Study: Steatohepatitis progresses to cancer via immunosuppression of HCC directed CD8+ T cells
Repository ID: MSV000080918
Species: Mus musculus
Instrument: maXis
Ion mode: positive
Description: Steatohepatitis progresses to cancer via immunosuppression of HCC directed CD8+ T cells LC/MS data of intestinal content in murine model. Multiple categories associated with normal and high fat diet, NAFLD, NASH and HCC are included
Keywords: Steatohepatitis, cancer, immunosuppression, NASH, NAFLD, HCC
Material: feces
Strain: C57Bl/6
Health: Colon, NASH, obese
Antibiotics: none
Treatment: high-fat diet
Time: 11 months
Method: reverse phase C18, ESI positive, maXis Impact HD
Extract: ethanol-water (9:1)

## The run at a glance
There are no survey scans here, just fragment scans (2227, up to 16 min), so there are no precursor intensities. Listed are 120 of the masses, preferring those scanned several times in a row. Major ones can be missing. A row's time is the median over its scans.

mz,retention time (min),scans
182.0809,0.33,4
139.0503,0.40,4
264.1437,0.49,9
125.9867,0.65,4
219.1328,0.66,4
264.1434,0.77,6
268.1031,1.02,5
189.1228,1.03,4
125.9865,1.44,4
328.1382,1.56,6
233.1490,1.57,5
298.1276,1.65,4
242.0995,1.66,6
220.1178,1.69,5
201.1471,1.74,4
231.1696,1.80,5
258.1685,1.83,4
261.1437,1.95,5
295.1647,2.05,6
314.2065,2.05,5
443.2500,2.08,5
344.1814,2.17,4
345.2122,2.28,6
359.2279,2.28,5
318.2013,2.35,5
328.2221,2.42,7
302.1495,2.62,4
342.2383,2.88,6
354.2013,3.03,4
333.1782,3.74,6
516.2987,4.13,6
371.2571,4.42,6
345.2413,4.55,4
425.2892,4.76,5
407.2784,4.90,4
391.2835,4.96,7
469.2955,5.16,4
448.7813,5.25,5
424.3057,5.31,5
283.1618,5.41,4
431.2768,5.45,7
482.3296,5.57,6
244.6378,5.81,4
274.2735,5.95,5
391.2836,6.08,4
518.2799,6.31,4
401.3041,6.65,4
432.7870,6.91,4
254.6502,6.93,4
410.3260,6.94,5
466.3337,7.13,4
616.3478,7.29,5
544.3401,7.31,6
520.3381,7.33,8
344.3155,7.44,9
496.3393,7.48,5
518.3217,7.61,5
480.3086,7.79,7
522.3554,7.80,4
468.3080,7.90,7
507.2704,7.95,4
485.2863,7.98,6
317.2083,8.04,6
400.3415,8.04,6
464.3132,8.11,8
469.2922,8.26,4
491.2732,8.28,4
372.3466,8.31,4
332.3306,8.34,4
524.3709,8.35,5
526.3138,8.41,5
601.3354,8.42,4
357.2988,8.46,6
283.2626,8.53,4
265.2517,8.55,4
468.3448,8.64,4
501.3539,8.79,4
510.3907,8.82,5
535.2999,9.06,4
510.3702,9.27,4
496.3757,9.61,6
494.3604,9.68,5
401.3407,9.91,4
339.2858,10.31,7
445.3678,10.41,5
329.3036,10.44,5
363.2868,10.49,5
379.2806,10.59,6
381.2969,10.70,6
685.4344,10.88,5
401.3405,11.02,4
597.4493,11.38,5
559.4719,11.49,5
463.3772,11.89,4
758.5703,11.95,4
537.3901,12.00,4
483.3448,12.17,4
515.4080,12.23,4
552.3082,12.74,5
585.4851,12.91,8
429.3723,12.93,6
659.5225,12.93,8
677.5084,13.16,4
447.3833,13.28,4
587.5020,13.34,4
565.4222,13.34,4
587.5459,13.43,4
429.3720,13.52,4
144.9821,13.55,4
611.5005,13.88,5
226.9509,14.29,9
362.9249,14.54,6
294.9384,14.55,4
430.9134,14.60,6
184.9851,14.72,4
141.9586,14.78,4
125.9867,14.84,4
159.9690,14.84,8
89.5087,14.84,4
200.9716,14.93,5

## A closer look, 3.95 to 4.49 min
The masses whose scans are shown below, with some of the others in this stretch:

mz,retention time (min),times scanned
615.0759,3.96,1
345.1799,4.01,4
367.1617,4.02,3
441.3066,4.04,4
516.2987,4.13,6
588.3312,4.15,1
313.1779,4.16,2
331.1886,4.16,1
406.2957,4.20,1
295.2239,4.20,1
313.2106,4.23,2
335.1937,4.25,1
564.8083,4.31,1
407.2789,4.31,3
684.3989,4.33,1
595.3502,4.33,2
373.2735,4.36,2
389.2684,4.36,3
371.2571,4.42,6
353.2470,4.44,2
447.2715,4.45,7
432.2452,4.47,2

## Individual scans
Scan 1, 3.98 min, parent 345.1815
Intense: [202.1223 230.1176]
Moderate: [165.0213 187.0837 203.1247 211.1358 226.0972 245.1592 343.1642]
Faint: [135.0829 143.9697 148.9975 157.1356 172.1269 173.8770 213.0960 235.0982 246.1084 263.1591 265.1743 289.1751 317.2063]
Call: C19H25N2O4+; most likely C19H24N2O4 as [M+H]+. No structure assigned. This scan alone may not settle the call. Confidence 0.84.

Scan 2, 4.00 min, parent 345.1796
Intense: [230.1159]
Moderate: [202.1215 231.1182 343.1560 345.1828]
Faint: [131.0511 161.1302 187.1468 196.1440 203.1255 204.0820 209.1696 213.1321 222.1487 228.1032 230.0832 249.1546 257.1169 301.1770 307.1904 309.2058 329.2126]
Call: Composition C19H25N2O4+; not identified further. This scan alone may not settle the call.

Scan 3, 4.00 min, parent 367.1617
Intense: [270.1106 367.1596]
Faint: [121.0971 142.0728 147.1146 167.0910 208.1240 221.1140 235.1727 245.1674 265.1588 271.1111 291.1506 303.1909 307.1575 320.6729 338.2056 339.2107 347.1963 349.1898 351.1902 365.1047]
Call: Comes out with scan 1, and together they fit one molecule, C19H24N2O4, as [M+H]+ there and [M+Na]+ here. Without that clue: Low-mass fragments fit 121.0971 C4H13N2O2+.

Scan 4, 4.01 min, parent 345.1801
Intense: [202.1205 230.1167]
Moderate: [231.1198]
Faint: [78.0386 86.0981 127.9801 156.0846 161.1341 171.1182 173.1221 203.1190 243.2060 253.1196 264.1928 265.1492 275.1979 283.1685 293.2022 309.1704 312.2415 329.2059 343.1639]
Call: C19H25N2O4+; most likely C19H24N2O4 as [M+H]+. No structure assigned. Confidence 0.87.

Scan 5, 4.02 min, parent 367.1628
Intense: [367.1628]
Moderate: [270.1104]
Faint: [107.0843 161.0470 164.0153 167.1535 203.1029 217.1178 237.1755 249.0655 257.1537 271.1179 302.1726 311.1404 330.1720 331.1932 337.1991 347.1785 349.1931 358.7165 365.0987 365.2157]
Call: Appears at about the same time as scan 1, and the two masses fit one molecule, C19H24N2O4, as [M+H]+ there and [M+Na]+ here. That would make the ion C19H24N2NaO4+.

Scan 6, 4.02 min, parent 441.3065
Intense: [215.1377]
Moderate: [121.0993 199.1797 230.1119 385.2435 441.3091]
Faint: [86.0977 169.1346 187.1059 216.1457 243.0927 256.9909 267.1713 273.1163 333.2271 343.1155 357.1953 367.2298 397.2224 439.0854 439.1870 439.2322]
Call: Composition C22H41N4O5+; not identified further. This scan alone may not settle the call.

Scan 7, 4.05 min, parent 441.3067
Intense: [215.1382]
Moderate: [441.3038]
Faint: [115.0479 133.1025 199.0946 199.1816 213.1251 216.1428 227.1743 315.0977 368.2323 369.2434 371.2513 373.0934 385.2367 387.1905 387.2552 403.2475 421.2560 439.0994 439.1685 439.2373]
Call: C22H41N4O5+; most likely C22H40N4O5 as [M+H]+. No structure assigned. Confidence 0.88. Class: Polypeptides. This scan alone may not settle the call.
Chance of each structure for C22H40N4O5 [M+H]+: CCC(C)C(NC(=O)C(N)CC(C)C)C(=O)N1CCCC1C(=O)NC(C(=O)O)C(C)C (in silico): 0.04; CC(C)CC(N)C(=O)NC(CC(C)C)C(=O)N1CCCC1C(=O)NC(C(=O)O)C(C)C (in silico): 0.04; CCC(C)C(N)C(=O)NC(C(=O)N1CCCC1C(=O)NC(C(=O)O)C(C)C)C(C)CC (in silico): 0.03; something else: 0.89

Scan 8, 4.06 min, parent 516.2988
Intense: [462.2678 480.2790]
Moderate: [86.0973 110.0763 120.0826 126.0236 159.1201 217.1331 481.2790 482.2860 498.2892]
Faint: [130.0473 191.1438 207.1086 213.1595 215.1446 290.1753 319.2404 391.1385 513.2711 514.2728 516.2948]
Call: Composition C26H46NO7S+; not identified further. Confidence 0.98. Class: Steroids and steroid derivatives.
Chance of each structure for C26H45NO7S [M+H]+: taurohyocholic acid, CC(CCC(=O)NCCS(=O)(=O)O)C1CCC2C3C(O)C(O)C4CC(O)CCC4(C)C3CCC12C: 0.06; CC(CCC(=O)NCCS(=O)(=O)O)C1CCC2C3(O)CCC4CC(O)CCC4(C)C3CC(O)C12C: 0.04; something else: 0.90

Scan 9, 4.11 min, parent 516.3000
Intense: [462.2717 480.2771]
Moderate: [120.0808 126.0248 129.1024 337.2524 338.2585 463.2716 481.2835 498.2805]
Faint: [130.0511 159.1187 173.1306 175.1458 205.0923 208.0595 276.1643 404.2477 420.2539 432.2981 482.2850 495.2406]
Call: Composition C26H46NO7S+; not identified further. This scan alone may not settle the call.

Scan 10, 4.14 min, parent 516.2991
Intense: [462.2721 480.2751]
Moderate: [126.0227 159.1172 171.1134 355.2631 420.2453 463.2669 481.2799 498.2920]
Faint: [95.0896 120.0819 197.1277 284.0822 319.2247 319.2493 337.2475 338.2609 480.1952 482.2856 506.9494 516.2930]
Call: Composition C26H46NO7S+; not identified further.

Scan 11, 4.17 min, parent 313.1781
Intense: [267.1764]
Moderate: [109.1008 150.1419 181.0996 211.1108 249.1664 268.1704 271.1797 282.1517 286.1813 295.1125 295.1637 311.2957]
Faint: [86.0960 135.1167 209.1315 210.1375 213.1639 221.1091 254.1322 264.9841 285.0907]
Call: Low-mass fragments fit 135.1167 C10H15+, 109.1008 C8H13+, 86.0960 C5H12N+.

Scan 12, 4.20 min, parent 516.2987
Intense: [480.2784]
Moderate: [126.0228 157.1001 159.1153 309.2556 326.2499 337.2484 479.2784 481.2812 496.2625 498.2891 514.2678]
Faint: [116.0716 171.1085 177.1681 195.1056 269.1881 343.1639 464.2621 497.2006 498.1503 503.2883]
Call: Precursor loses H2O to 498.2891, 2 H2O to 480.2784. Tentative composition C26H46NO7S+.

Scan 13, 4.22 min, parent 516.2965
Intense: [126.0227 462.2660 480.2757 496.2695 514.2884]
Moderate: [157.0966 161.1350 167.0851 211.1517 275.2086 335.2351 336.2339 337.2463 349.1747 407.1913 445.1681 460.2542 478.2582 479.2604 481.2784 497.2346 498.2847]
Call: Precursor loses 2 H2O to 480.2757, 3 H2O to 462.2660, C6H12O6 to 336.2339. Composition C26H46NO7S+; not identified further. This scan alone may not settle the call.

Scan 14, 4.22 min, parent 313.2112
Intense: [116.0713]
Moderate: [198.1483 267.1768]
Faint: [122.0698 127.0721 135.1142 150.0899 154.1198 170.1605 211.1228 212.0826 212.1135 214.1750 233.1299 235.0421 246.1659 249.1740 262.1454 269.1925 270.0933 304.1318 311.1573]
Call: Tentative composition C16H29N2O4+. Confidence 0.90.

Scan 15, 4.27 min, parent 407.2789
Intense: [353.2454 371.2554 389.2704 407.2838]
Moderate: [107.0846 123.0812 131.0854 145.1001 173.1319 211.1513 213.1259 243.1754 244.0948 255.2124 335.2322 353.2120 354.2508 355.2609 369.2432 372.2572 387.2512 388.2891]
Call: Precursor loses H2O to 389.2704. Low-mass fragments fit 173.1319 C13H17+, 131.0854 C10H11+.

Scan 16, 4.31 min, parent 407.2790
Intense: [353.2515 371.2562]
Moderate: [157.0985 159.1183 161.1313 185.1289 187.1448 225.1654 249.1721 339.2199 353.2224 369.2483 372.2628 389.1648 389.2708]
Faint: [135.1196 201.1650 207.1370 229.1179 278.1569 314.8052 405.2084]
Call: Tentative composition C24H39O5+.

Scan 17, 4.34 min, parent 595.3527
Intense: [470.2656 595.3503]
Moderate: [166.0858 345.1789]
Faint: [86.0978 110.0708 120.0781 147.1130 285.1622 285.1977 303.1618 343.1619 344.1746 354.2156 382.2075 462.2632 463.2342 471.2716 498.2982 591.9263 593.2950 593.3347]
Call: Low-mass fragments fit 147.1130 C6H15N2O2+, 110.0708 C5H8N3+.

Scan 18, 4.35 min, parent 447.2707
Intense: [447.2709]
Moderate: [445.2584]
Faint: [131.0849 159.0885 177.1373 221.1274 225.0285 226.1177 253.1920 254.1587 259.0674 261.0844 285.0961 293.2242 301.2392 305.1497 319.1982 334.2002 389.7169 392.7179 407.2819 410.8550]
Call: Tentative composition C24H40NaO6+.

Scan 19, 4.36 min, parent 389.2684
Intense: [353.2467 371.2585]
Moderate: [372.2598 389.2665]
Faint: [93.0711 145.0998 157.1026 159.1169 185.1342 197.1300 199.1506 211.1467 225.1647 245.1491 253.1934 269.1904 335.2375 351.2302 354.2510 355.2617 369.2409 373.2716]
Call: Composition C24H37O4+; not identified further. Confidence 1.00.
Chance of each structure: 3beta-Hydroxy-11-oxo-5beta-chol-8-en-24-oic Acid, CC(CCC(=O)O)C1CCC2C3=C(C(=O)CC21C)C1(C)CCC(O)CC1CC3 as [M+H]+: 0.04; 3,12-Diketocholanic acid, CC(CCC(=O)O)C1CCC2C3CCC4CC(=O)CCC4(C)C3CC(=O)C12C as [M+H]+: 0.04; 3beta,7alpha,12alpha-Trihydroxychol-5-en-24-oic Acid, CC(CCC(=O)O)C1CCC2C3C(O)C=C4CC(O)CCC4(C)C3CC(O)C12C as [M+H-H2O]+: 0.03; something else: 0.89

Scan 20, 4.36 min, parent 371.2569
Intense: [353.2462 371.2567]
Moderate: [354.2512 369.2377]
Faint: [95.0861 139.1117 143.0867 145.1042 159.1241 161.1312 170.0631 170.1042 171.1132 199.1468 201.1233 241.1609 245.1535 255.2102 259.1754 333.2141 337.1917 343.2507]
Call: Precursor loses H2O to 353.2462. Composition C24H35O3+; not identified further.

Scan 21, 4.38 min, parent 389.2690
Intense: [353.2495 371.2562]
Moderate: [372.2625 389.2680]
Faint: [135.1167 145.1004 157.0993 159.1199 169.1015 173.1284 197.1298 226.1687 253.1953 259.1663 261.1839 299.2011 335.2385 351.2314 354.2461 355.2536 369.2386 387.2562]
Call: Precursor loses 2 H2O to 353.2495. Composition C24H37O4+; not identified further. This scan alone may not settle the call.

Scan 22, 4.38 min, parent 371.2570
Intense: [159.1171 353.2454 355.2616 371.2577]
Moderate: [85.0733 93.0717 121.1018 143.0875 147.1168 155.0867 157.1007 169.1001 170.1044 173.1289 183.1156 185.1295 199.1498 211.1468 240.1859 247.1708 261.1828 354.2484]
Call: Composition C24H35O3+; not identified further.

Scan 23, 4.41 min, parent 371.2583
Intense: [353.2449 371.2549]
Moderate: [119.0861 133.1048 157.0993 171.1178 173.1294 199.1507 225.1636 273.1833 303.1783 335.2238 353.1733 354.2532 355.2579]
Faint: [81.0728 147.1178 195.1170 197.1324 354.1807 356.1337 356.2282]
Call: Low-mass fragments fit 119.0861 C9H11+.

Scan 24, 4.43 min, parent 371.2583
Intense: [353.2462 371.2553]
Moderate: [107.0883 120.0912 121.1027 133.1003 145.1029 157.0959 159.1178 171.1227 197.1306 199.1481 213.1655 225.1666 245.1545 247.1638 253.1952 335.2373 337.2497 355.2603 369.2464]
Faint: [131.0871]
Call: Precursor loses 2 H2O to 335.2373.

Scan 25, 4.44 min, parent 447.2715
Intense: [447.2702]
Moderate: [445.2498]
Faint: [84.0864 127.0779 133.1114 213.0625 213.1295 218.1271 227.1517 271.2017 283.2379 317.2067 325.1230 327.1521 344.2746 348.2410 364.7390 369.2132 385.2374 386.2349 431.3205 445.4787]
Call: Tentative composition C24H40NaO6+. This scan alone may not settle the call.

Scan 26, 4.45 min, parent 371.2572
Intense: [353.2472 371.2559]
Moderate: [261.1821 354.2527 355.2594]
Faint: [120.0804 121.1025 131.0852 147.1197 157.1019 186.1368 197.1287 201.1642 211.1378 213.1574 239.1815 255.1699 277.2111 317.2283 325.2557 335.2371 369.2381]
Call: Precursor loses H2O to 353.2472, 2 H2O to 335.2371. Low-mass fragments fit 131.0852 C10H11+. Formula candidates: C24H35O3+ 0.66.

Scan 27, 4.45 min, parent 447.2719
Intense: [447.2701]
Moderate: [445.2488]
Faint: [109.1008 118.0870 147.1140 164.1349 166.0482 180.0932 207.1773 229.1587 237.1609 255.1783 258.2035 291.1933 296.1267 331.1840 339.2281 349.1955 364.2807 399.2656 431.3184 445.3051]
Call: Tentative composition C24H40NaO6+. This scan alone may not settle the call.

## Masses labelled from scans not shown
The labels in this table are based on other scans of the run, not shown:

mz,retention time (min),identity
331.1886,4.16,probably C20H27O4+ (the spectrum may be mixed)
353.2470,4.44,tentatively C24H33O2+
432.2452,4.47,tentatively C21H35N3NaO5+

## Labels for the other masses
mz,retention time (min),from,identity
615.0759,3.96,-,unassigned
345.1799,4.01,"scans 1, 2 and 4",probably C19H24N2O4 [M+H]+
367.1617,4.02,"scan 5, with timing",probably [M+Na]+ of the molecule that gives 345.1799 (C19H24N2O4)
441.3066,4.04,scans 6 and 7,probably C22H40N4O5 [M+H]+
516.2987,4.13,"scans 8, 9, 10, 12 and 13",C26H46NO7S+
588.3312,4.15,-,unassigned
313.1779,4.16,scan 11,unassigned
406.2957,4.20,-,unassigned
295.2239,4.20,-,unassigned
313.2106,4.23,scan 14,tentatively C16H29N2O4+
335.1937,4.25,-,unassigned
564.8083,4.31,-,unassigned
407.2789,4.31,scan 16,tentatively C24H39O5+
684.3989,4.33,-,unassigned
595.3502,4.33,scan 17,unassigned
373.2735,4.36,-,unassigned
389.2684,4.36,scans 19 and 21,C24H37O4+
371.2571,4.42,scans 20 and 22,probably C24H35O3+
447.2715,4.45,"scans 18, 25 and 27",tentatively C24H40NaO6+

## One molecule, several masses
- At 4.01 min, 2 masses probably come from one molecule, C19H24N2O4: 345.1799 [M+H]+ and 367.1617 [M+Na]+.